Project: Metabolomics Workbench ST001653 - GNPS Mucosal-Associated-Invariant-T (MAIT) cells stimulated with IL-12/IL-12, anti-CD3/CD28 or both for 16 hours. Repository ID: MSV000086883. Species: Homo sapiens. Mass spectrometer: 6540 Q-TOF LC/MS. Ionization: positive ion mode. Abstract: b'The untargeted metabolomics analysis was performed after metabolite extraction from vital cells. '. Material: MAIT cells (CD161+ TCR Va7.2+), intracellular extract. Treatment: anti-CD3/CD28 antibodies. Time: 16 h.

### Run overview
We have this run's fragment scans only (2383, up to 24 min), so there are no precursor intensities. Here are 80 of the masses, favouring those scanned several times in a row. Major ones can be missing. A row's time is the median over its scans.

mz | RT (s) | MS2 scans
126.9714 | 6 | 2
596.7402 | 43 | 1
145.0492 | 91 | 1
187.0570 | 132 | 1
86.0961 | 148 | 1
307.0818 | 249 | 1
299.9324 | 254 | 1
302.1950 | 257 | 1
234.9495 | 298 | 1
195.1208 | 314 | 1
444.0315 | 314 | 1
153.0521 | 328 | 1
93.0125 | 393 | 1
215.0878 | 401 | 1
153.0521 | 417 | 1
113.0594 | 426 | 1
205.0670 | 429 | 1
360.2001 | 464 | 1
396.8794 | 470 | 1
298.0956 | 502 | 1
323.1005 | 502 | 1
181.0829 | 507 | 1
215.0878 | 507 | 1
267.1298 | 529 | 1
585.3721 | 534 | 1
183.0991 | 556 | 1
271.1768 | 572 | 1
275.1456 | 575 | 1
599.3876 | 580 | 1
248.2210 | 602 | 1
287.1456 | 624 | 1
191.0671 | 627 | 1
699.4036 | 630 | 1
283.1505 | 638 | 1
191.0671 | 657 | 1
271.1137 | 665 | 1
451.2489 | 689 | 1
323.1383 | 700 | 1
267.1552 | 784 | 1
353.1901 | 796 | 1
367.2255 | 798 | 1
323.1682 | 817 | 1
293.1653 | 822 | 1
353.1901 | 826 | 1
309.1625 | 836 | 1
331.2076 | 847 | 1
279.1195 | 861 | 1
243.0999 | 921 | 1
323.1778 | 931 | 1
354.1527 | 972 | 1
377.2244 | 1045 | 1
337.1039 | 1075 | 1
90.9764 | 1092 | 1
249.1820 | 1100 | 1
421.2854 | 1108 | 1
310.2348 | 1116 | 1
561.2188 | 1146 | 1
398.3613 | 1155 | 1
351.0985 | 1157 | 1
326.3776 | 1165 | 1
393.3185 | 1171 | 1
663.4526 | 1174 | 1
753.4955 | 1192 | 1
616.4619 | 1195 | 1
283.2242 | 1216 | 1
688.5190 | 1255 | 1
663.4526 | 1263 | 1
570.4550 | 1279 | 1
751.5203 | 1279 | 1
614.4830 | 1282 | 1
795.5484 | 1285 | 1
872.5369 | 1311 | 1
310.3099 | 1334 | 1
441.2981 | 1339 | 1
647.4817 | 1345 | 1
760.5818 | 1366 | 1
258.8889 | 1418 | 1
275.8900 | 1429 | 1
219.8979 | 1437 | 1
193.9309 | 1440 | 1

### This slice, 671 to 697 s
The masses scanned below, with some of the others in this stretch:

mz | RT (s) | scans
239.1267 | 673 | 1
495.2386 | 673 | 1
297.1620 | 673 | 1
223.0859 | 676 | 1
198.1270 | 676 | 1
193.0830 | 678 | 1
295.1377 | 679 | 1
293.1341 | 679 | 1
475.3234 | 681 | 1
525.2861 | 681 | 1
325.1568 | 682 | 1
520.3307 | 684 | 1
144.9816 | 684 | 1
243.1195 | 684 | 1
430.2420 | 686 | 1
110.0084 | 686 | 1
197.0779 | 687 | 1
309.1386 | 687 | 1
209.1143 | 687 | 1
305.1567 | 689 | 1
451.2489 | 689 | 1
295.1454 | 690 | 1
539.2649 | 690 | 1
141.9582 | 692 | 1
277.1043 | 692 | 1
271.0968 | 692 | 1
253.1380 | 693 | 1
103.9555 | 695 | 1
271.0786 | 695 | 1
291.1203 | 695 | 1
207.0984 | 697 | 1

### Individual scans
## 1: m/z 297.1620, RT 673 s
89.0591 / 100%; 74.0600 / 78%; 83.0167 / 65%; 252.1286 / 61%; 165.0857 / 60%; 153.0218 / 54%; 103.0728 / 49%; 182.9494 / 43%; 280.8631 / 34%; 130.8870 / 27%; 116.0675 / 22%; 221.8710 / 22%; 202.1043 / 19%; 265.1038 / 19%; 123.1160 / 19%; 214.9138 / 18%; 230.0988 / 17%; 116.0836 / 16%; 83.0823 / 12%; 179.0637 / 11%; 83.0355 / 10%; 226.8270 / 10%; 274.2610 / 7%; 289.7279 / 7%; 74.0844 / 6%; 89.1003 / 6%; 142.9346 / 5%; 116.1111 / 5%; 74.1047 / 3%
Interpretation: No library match. No confident formula.

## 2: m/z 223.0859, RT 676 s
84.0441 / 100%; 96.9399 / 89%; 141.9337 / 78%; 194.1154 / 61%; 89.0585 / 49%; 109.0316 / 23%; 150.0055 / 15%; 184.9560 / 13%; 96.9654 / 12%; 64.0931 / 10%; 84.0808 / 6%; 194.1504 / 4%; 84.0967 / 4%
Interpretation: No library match. No confident formula.

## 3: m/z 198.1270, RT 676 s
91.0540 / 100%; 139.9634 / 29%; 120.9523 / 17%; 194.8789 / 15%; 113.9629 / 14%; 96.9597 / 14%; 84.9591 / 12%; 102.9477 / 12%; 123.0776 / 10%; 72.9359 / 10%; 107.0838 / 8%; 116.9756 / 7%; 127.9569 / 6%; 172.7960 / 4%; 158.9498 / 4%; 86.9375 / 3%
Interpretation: Tentative composition C14H16N+. Some main peaks are unassigned, so the spectrum may be mixed.

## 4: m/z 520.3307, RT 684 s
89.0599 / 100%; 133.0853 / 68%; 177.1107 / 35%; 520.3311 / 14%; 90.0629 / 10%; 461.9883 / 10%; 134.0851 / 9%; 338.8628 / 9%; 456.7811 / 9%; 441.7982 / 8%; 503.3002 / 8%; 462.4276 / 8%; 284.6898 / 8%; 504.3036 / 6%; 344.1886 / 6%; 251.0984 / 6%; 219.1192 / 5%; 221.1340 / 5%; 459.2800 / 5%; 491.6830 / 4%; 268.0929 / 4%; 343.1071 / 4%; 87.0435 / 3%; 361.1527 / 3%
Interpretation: Tentative composition C22H50NO12+. Another ion of the same compound would help confirm this. Confidence 0.76.
Assigned peaks: m/z 89.0599 C4H9O2+; m/z 133.0853 C6H13O3+; m/z 177.1107 C8H17O4+; m/z 344.1886 C13H30NO9+; m/z 459.2800 C20H43O11+; m/z 520.3311 C22H50NO12+ (precursor)

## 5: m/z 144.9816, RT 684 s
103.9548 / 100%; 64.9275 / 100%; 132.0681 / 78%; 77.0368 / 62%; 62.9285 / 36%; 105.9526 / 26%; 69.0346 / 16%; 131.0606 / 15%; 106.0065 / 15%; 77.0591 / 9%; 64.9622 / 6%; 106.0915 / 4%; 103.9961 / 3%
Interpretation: Likely inorganic or metal-containing ion. Confidence 0.80.

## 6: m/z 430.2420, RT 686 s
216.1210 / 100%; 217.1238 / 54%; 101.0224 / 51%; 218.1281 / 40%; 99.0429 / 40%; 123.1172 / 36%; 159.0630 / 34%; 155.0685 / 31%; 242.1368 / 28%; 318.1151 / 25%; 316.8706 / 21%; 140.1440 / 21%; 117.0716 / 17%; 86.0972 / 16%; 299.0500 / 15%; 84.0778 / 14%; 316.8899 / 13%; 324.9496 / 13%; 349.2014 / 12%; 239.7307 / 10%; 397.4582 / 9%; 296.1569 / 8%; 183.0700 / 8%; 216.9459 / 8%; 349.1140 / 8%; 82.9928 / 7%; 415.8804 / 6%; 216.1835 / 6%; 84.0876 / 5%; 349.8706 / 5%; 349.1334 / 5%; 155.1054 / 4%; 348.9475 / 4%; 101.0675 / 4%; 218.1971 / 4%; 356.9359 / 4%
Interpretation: Tentatively COC(=O)CCC(=O)OCCN1C(C)(C)CC(OC(=O)CCC(=O)OC)CC1(C)C (C21H35NO8, [M+H]+). This scan alone may not settle the call. Confidence 0.54.
Assigned peaks: m/z 99.0429 C5H7O2+; m/z 101.0224 C4H5O3+; m/z 123.1172 C9H15+; m/z 155.1054 C9H15O2+; m/z 216.1210 C10H18NO4+; m/z 218.1281 C14H18O2+•; m/z 242.1368 C12H20NO4+; m/z 349.2014 C20H29O5+
Chance of each structure for C21H35NO8 [M+H]+: COC(=O)CCC(=O)OCCN1C(C)(C)CC(OC(=O)CCC(=O)OC)CC1(C)C: 0.54; other: 0.46

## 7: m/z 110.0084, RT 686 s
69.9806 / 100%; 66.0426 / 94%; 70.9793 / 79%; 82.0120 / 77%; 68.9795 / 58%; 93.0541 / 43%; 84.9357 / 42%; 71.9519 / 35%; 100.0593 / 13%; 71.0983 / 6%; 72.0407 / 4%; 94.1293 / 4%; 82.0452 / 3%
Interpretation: Likely inorganic or metal-containing ion. This scan alone may not settle the call. Confidence 0.69.

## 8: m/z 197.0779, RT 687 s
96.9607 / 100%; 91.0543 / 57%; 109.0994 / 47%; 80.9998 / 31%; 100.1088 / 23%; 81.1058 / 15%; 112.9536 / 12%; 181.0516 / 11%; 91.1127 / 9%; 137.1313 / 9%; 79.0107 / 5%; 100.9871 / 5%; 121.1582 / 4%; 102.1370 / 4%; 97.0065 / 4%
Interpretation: Tentative composition C8H14NaO4+. This scan alone may not settle the call. Some main peaks are unassigned, so the spectrum may be mixed.

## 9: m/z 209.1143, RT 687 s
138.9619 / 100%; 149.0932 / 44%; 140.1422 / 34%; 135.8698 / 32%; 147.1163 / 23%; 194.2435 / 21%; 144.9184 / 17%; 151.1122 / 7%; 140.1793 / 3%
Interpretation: Tentative composition C10H18NaO3+. This scan alone may not settle the call. Some main peaks are unassigned, so the spectrum may be mixed.

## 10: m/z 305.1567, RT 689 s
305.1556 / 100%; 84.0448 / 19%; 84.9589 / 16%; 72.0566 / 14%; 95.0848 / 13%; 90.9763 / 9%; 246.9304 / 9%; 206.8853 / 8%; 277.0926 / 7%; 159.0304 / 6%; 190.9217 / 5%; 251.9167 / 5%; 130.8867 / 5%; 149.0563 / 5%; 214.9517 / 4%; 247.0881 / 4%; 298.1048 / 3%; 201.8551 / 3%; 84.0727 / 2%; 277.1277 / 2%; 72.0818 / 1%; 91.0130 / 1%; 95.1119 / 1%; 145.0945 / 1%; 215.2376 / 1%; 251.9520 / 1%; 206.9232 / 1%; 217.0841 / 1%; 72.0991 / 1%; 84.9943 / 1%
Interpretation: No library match. No confident formula.

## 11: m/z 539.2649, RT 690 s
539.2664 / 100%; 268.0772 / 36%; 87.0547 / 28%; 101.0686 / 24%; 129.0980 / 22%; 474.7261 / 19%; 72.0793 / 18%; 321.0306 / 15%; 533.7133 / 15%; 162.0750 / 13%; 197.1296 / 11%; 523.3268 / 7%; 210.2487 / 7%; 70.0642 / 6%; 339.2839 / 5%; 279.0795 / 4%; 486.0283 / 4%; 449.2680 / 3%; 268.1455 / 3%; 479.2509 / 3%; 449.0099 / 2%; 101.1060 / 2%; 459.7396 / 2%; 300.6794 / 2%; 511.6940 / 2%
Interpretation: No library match. No confident formula.

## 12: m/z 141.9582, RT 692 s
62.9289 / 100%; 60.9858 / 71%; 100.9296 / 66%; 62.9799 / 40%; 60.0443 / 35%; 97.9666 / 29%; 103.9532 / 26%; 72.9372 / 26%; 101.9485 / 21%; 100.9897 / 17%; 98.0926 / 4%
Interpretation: Likely inorganic or metal-containing ion. Confidence 0.80.

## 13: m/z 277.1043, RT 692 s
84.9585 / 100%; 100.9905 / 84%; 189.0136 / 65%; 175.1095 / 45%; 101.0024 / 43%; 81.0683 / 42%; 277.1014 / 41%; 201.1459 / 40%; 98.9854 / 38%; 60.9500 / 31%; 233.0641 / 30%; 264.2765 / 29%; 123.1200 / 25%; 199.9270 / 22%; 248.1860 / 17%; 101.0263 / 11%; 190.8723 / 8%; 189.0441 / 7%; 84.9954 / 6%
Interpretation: Tentative composition C13H18NaO5+. This scan alone may not settle the call. Some main peaks are unassigned, so the spectrum may be mixed.

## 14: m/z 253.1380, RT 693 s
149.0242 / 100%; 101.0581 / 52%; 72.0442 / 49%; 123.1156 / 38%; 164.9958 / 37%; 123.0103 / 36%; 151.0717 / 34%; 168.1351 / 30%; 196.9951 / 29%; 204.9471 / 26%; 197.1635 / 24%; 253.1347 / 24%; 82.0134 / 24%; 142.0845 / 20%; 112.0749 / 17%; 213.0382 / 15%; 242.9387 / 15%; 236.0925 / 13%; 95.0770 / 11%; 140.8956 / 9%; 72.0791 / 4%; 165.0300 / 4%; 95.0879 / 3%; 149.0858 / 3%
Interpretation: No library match. No confident formula.

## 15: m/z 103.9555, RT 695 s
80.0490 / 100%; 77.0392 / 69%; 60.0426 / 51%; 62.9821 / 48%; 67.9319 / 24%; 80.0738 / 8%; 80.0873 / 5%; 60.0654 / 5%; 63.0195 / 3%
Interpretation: Likely inorganic or metal-containing ion. This scan alone may not settle the call. Confidence 0.65.

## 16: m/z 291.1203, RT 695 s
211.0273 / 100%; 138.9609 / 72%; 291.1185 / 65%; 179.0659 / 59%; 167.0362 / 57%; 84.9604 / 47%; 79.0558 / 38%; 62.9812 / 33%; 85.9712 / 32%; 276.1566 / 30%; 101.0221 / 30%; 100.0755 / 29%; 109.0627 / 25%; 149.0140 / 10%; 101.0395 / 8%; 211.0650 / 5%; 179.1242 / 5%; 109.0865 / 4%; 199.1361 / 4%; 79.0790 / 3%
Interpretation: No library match. No confident formula.

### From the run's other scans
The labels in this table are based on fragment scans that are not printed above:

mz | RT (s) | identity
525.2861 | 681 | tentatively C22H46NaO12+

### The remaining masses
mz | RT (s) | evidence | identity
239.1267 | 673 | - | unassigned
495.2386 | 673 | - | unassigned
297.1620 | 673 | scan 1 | unassigned
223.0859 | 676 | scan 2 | unassigned
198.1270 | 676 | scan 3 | tentatively C14H16N+ (the spectrum may be mixed)
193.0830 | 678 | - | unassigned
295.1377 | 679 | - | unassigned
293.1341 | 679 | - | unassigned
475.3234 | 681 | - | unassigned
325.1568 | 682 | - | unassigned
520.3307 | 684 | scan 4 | tentatively C22H50NO12+
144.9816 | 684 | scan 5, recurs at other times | probably an inorganic or metal-containing ion (perhaps background, or a peak's tail)
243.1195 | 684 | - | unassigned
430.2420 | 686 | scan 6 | tentatively COC(=O)CCC(=O)OCCN1C(C)(C)CC(OC(=O)CCC(=O)OC)CC1(C)C, C21H35NO8 [M+H]+, usually a lab contaminant
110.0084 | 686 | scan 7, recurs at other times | probably an inorganic or metal-containing ion (perhaps background, or a peak's tail)
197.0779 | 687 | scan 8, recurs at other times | tentatively C8H14NaO4+ (the spectrum may be mixed) (perhaps background, or a peak's tail)
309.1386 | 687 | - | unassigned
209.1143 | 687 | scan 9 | tentatively C10H18NaO3+ (the spectrum may be mixed)
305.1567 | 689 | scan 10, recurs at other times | unassigned (perhaps background, or a peak's tail)
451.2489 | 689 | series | likely an ethoxylated polymer, in a series with steps of C2H4O
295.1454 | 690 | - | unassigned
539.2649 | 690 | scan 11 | unassigned
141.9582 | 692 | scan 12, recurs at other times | probably an inorganic or metal-containing ion (perhaps background, or a peak's tail)
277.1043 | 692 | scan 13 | tentatively C13H18NaO5+ (the spectrum may be mixed)
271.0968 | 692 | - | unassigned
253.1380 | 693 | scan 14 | unassigned
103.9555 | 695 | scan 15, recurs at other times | probably an inorganic or metal-containing ion (perhaps background, or a peak's tail)
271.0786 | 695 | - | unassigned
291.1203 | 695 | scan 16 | unassigned
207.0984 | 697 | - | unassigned